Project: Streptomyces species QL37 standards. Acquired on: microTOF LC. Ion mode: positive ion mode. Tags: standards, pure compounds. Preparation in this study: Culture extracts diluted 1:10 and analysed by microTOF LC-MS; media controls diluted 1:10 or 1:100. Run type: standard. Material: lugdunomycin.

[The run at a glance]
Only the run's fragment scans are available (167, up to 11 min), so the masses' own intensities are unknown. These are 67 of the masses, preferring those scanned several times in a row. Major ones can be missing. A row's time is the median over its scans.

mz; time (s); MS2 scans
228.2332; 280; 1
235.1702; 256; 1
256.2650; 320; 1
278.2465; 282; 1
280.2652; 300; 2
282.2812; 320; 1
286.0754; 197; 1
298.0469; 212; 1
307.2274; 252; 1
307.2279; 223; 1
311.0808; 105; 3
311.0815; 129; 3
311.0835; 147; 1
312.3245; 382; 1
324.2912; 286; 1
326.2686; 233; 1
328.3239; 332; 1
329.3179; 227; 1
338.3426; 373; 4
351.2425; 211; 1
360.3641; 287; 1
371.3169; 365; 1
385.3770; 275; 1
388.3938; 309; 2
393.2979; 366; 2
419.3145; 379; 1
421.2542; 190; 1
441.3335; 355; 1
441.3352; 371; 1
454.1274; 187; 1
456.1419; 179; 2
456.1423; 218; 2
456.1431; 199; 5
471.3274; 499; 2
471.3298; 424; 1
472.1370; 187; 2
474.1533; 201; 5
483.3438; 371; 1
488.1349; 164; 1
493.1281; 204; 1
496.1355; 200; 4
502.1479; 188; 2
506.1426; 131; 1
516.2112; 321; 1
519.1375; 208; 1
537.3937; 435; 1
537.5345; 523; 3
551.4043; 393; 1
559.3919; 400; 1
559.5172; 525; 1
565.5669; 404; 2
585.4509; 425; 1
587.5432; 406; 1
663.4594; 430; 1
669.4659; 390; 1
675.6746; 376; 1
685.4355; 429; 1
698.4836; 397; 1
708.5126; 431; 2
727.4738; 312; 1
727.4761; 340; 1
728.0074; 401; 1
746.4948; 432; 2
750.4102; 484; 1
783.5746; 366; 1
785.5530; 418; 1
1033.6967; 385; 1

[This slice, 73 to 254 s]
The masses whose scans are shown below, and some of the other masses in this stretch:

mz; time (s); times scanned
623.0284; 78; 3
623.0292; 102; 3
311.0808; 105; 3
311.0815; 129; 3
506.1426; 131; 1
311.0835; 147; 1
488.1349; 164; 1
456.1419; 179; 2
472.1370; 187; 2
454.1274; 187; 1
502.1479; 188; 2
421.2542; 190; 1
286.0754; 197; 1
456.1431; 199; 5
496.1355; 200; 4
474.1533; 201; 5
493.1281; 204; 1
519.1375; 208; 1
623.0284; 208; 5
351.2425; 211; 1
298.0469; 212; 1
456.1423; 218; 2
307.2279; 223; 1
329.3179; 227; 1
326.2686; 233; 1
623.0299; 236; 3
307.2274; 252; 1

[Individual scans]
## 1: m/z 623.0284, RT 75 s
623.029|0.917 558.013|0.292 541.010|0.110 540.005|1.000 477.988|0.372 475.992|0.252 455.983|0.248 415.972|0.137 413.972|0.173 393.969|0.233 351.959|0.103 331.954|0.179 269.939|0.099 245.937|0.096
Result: Ranked ion formulas (unconfirmed): C27H15N2O14S+ 0.17. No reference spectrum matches.

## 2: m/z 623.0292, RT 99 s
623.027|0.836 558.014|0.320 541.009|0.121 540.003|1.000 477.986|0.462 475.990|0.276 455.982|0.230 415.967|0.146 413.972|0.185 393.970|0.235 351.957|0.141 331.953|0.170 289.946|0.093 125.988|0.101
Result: Ranked ion formulas (unconfirmed): C27H15N2O14S+ 0.10. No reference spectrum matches.

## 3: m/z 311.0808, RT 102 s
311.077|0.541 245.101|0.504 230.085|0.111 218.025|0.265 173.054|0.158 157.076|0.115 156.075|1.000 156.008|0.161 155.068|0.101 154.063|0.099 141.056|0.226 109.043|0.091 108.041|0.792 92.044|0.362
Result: [M+H]+ of C12H14N4O4S, probably Sulfadimethoxine, COc1cc(NS(=O)(=O)c2ccc(N)cc2)nc(OC)n1. Confidence 0.75.
Structure candidates for C12H14N4O4S [M+H]+, most likely first: Sulfadimethoxine, COc1cc(NS(=O)(=O)c2ccc(N)cc2)nc(OC)n1 (0.75) | sulphamoprine, COc1cc(OC)nc(NS(=O)(=O)c2ccc(N)cc2)n1 (0.09) | Sulfadoxine, COc1ncnc(NS(=O)(=O)c2ccc(N)cc2)c1OC (0.05) | not listed (0.11)
Peak assignments: 311.077 C12H15N4O4S+ precursor | 245.101 C12H13N4O2+ (loss of H2O2S) | 173.054 C6H9N2O4+ (loss of C6H6N2S) | 156.075 C6H10N3O2+ (*Nc1cc(OC)nc(OC)n1) | 141.056 C7H9O3+ (loss of C5H6N4OS)

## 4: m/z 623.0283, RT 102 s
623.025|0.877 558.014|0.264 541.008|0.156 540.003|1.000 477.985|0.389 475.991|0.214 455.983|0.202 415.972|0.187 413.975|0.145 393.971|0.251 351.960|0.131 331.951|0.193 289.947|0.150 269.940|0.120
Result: Ranked ion formulas (unconfirmed): C27H15N2O14S+ 0.13. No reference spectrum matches.

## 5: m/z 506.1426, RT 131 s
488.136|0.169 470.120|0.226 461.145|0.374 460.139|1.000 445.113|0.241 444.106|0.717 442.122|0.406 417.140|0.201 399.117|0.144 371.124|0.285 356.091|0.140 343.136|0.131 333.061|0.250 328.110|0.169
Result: Precursor loses 2 H2O to 470.120, CH2O2 + H2O to 442.122. Ranked ion formulas (unconfirmed): C22H24N3O11+ 0.39; C27H24NO9+ 0.27. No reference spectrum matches.

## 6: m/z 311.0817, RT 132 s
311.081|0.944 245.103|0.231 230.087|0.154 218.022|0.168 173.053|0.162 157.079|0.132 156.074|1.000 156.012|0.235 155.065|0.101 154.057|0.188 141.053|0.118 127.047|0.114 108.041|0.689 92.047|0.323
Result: [M+H]+ of C12H14N4O4S, probably Sulfadimethoxine, COc1cc(NS(=O)(=O)c2ccc(N)cc2)nc(OC)n1. Confidence 0.76. Likely class: Benzene and substituted derivatives.
Structure candidates for C12H14N4O4S [M+H]+, most likely first: Sulfadimethoxine, COc1cc(NS(=O)(=O)c2ccc(N)cc2)nc(OC)n1 (0.76) | sulphamoprine, COc1cc(OC)nc(NS(=O)(=O)c2ccc(N)cc2)n1 (0.09) | Sulfadoxine, COc1ncnc(NS(=O)(=O)c2ccc(N)cc2)c1OC (0.05) | not listed (0.10)
Peak assignments: 311.081 C12H15N4O4S+ precursor | 245.103 C12H13N4O2+ (loss of H2O2S) | 156.012 C6H6NO2S+ (*S(=O)(=O)c1ccc(N)cc1) | 155.065 C7H11N2S+ (loss of C5H4N2O4)

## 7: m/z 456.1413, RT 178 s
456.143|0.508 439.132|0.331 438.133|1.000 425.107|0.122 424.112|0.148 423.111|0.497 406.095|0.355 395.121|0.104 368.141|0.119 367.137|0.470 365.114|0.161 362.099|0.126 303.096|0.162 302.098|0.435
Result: Ranked ion formulas (unconfirmed): C22H22N3O8+ 0.52; C23H26N3O3S2+ 0.11. The first would be C22H21N3O8 as [M+H]+. Assuming C22H22N3O8+: assigned ions: 438.133 C22H20N3O7+, 395.121 C21H19N2O6+, 365.114 C20H17N2O5+, 303.096 C15H15N2O5+, 302.098 C11H16N3O7+. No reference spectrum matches.

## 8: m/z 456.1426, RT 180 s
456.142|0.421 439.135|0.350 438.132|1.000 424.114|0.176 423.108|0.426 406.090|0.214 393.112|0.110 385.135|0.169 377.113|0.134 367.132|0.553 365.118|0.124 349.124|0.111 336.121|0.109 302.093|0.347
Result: Precursor loses H2O to 438.132, CH4O to 424.114. Ranked ion formulas (unconfirmed): C22H22N3O8+ 0.53. The first would be C22H21N3O8 as [M+H]+. Assuming C22H22N3O8+: peaks explained: 438.132 C22H20N3O7+, 424.114 C21H18N3O7+, 393.112 C21H17N2O6+, 385.135 C20H21N2O6+, 377.113 C21H17N2O5+, 367.132 C20H19N2O5+, 302.093 C18H12N3O2+. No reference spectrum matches.

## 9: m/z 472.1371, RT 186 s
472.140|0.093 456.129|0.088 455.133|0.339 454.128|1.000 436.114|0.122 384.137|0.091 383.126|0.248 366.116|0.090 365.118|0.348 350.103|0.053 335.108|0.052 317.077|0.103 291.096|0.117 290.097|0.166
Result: Precursor loses H2O to 454.128, 2 H2O to 436.114. Ranked ion formulas (unconfirmed): C22H22N3O9+ 0.41. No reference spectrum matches.

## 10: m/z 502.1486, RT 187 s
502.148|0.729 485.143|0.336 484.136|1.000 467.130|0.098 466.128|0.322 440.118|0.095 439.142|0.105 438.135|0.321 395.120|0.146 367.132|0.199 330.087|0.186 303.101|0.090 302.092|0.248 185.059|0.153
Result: Ion formula probably C28H24NO8+. Confidence 0.55.
Peak assignments: 502.148 C28H24NO8+ precursor | 484.136 C28H22NO7+ (loss of H2O) | 466.128 C28H20NO6+ (loss of 2 H2O) | 438.135 C27H20NO5+ (loss of CH2O2 + H2O) | 367.132 C25H19O3+ (loss of C3H5NO5) | 303.101 C20H15O3+ (loss of C8H9NO5) | 185.059 C12H9O2+

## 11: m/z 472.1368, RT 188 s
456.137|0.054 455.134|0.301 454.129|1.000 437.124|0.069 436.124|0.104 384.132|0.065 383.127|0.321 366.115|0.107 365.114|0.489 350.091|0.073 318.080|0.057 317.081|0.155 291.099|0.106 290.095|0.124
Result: Ranked ion formulas (unconfirmed): C20H27NO10P+ 0.16. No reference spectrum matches.

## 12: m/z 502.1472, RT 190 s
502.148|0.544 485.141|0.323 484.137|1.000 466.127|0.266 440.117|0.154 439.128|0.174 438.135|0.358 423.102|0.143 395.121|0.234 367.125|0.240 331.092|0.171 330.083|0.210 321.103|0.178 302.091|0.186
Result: Precursor loses H2O to 484.137, 2 H2O to 466.127. Ranked ion formulas (unconfirmed): C26H25NNaO8+ 0.52; C21H29NO11P+ 0.20. The first would be C26H25NO8 as [M+Na]+. Assuming C26H25NNaO8+: peaks explained: 484.137 C26H23NNaO7+, 438.135 C25H21NNaO5+, 423.102 C21H20NaO8+, 395.121 C24H20NaO4+, 331.092 C19H16NaO4+. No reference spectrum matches.

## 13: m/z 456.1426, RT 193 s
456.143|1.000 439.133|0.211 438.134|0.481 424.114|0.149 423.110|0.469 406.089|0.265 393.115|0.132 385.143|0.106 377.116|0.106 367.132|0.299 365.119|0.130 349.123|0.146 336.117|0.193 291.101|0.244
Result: Ranked ion formulas (unconfirmed): C22H22N3O8+ 0.61; C23H26N3O3S2+ 0.36. The first would be C22H21N3O8 as [M+H]+. Assuming C22H22N3O8+: peaks explained: 438.134 C22H20N3O7+, 385.143 C20H21N2O6+, 377.116 C21H17N2O5+, 367.132 C20H19N2O5+, 336.117 C15H18N3O6+. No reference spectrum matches.

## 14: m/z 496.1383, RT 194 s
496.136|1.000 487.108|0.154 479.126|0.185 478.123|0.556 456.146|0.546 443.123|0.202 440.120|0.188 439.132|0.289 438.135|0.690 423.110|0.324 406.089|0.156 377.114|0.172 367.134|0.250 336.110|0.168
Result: Reads as iron adduct ion (FeC17H32N2O11+). Confidence 0.59.

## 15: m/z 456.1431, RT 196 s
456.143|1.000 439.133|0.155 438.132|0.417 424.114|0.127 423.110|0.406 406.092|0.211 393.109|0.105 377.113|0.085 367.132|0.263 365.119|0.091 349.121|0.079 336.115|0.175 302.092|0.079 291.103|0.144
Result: Precursor loses H2O to 438.132. Ranked ion formulas (unconfirmed): C22H22N3O8+ 0.65. The first would be C22H21N3O8 as [M+H]+. Assuming C22H22N3O8+: peaks explained: 438.132 C22H20N3O7+, 393.109 C21H17N2O6+, 377.113 C21H17N2O5+, 367.132 C20H19N2O5+, 349.121 C20H17N2O4+, 302.092 C18H12N3O2+, 291.103 C19H15O3+. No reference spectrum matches.

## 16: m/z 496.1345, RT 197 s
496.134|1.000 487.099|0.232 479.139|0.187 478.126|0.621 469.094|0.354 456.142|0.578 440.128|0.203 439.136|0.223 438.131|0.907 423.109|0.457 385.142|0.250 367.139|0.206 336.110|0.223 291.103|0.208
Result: Ranked ion formulas (unconfirmed): C22H27NO10P+ 0.36; C22H23N3NaO9+ 0.34. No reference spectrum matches.

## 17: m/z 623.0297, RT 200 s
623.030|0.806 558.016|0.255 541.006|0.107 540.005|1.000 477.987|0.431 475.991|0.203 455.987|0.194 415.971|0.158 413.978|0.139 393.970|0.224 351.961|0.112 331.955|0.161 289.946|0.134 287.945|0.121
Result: Ranked ion formulas (unconfirmed): C27H15N2O14S+ 0.09. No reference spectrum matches.

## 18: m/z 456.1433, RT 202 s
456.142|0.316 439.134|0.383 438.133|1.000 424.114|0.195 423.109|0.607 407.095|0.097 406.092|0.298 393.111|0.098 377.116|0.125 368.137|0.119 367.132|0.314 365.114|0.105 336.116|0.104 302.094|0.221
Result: Precursor loses H2O to 438.133. Ranked ion formulas (unconfirmed): C22H22N3O8+ 0.70. The first would be C22H21N3O8 as [M+H]+. Assuming C22H22N3O8+: assigned ions: 438.133 C22H20N3O7+, 393.111 C21H17N2O6+, 377.116 C21H17N2O5+, 367.132 C20H19N2O5+, 365.114 C20H17N2O5+, 336.116 C15H18N3O6+, 302.094 C18H12N3O2+. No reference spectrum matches.

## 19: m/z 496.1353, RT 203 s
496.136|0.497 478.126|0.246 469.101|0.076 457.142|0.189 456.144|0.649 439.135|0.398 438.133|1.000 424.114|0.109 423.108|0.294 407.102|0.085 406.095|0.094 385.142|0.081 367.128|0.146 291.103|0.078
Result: Reads as iron adduct ion (FeC17H32N2O11+). Confidence 0.59.

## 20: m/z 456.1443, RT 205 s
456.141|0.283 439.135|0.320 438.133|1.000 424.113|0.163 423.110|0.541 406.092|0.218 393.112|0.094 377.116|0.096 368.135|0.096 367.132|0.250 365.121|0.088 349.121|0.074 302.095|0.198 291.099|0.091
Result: Precursor loses H2O to 438.133. Ranked ion formulas (unconfirmed): C22H22N3O8+ 0.31. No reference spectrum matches.

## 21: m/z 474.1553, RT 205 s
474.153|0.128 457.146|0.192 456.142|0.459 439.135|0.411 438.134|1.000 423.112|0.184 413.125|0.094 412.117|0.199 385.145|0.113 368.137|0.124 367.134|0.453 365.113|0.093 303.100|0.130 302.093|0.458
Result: Putatively Lugdunomycin (C27H23NO7, [M+H]+): C1(O)CC23C(=O)NC(=O)C2(C1)C1(Oc2cc(C)cc4ccc(O)c1c24)c1cccc(OC)c1C3O.
Peak assignments: 474.153 C27H24NO7+ precursor | 456.142 C27H22NO6+ (loss of H2O) | 438.134 C27H20NO5+ (loss of 2 H2O) | 412.117 C25H18NO5+ (loss of C2H6O2) | 385.145 C25H21O4+ (loss of C2H3NO3) | 367.134 C25H19O3+ (loss of C2H5NO4) | 365.113 C25H17O3+ (loss of C2H7NO4) | 303.100 C20H15O3+ (loss of C7H9NO4)

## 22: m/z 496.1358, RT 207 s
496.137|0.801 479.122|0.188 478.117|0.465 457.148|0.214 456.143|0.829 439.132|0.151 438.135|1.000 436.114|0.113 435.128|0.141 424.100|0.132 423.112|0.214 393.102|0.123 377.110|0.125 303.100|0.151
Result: Appears at about the same time as scan 21, and together they fit one molecule, C27H23NO7, as [M+H]+ there and [M+Na]+ here. From this scan alone: Reads as iron adduct ion (FeC17H32N2O11+). Confidence 0.59.

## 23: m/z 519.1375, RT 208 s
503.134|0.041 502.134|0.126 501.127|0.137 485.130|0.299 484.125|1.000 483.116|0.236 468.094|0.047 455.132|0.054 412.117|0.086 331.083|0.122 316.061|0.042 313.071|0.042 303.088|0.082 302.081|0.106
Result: Precursor loses H2O to 501.127, 2 H2O to 483.116. Formula: undetermined. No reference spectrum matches.

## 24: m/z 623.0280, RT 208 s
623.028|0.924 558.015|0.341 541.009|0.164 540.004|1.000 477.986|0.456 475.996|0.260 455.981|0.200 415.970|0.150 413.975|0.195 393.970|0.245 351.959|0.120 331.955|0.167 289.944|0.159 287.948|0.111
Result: Ranked ion formulas (unconfirmed): C27H15N2O14S+ 0.14. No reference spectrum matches.

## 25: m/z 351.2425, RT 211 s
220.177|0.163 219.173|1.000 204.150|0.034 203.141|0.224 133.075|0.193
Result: Ion formula probably C23H31N2O+. Confidence 0.73.
Peak assignments: 219.173 C15H23O+ (loss of C8H8N2) | 203.141 C14H19O+ (loss of C9H12N2) | 133.075 C8H9N2+

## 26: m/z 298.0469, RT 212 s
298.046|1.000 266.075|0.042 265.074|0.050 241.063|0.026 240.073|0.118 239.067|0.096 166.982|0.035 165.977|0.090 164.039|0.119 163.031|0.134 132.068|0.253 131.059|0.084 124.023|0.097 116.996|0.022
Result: Ion C15H12N3S2+, likely [M+H]+ of C15H11N3S2; structure open. Confidence 0.88.
Peak assignments: 298.046 C15H12N3S2+ precursor | 266.075 C15H12N3S+ (loss of S) | 165.977 C7H4NS2+ (loss of C8H8N2) | 163.031 C8H7N2S+ (loss of C7H5NS) | 131.059 C8H7N2+ (loss of C7H5NS2)

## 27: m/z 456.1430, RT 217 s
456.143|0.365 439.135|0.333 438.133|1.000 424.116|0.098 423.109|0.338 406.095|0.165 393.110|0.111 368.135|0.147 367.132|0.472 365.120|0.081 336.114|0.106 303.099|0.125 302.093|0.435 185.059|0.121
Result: Precursor loses H2O to 438.133. Ranked ion formulas (unconfirmed): C22H22N3O8+ 0.61; C23H26N3O3S2+ 0.34. The first would be C22H21N3O8 as [M+H]+. Assuming C22H22N3O8+: fragments: 438.133 C22H20N3O7+, 424.116 C21H18N3O7+, 393.110 C21H17N2O6+, 367.132 C20H19N2O5+, 302.093 C18H12N3O2+, 185.059 C12H9O2+. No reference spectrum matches.

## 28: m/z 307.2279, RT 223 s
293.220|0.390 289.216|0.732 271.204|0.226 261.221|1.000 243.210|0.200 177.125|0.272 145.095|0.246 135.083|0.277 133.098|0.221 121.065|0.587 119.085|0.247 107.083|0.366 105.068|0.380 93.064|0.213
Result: Ion formula C19H31O3+; adduct and structure open. Confidence 0.99.
Peak assignments: 289.216 C19H29O2+ (loss of H2O) | 271.204 C19H27O+ (loss of 2 H2O) | 261.221 C18H29O+ (loss of CH2O2) | 243.210 C18H27+ (loss of CH2O2 + H2O) | 121.065 C8H9O+ (loss of C11H22O2) | 119.085 C9H11+ (loss of C10H20O3)

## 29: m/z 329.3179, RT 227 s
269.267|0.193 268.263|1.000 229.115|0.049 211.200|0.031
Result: Ion C19H41N2O2+, likely [M+H]+ of C19H40N2O2; structure open. Confidence 0.91.
Structure candidates for C19H40N2O2 [M+H]+, most likely first: N,N-dimethyl-3-(tetradecanoylamino)propan-1-amine oxide, CCCCCCCCCCCCCC(=O)NCCC[N+](C)(C)[O-] (0.46) | not listed (0.54)
Peak assignments: 268.263 C17H34NO+ (loss of C2H7NO)

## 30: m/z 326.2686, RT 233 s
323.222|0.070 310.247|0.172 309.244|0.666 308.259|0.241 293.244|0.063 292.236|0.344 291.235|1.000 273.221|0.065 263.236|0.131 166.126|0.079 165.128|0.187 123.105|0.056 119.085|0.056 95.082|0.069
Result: Ion formula probably C19H36NO3+.

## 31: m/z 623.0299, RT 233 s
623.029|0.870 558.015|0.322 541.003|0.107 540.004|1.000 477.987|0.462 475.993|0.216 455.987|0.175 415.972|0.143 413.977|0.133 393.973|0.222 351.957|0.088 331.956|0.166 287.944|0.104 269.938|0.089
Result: Ranked ion formulas (unconfirmed): C27H15N2O14S+ 0.09. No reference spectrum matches.

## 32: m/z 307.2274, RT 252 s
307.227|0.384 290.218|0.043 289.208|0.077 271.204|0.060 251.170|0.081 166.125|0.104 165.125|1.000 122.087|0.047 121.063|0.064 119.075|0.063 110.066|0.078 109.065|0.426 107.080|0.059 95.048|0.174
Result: Ion formula C19H31O3+; adduct and structure open. Confidence 0.99.
Structure candidates for C19H30O3 [M+H]+, most likely first: 9-(3-methyl-5-pentylfuran-2-yl)non-8-enoic acid, CCCCCc1cc(C)c(C=CCCCCCCC(=O)O)o1 (0.44) | not listed (0.56)
Peak assignments: 307.227 C19H31O3+ precursor | 271.204 C19H27O+ (loss of 2 H2O) | 165.125 C11H17O+ (loss of C8H14O2) | 121.063 C8H9O+ (loss of C11H22O2) | 109.065 C7H9O+ (loss of C12H22O2) | 95.048 C6H7O+

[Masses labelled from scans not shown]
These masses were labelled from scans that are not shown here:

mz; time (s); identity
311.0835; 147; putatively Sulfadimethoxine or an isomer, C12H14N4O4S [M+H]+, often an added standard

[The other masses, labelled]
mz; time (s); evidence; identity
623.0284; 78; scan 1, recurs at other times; unknown (perhaps background, or a peak's tail)
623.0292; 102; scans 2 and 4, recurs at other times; unknown (perhaps background, or a peak's tail)
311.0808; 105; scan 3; likely Sulfadimethoxine, C12H14N4O4S [M+H]+, often an added standard
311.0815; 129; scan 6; likely Sulfadimethoxine, C12H14N4O4S [M+H]+, often an added standard
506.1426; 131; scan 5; unknown
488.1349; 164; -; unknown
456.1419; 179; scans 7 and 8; unknown
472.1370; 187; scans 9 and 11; unknown
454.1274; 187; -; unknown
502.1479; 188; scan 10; tentatively C28H24NO8+
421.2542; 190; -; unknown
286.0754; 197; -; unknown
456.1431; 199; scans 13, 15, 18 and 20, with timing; probably [M+H-H2O]+ of the molecule that gives 474.1533 (putatively Lugdunomycin)
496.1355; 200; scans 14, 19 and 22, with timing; probably [M+Na]+ of the molecule that gives 474.1533 (putatively Lugdunomycin)
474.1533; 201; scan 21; putatively Lugdunomycin, C27H23NO7 [M+H]+
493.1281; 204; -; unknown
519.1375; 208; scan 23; unknown
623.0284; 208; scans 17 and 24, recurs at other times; unknown (perhaps background, or a peak's tail)
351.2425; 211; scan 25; tentatively C23H31N2O+
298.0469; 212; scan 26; probably C15H11N3S2 [M+H]+
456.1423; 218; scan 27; unknown
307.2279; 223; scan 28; C19H31O3+
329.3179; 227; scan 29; probably C19H40N2O2 [M+H]+
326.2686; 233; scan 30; tentatively C19H36NO3+
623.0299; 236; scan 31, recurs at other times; unknown (perhaps background, or a peak's tail)
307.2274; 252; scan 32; C19H31O3+

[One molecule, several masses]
- At 201 s, 3 masses probably come from one molecule, putatively Lugdunomycin (C27H23NO7): 474.1533 [M+H]+, 496.1355 [M+Na]+ and 456.1431 [M+H-H2O]+.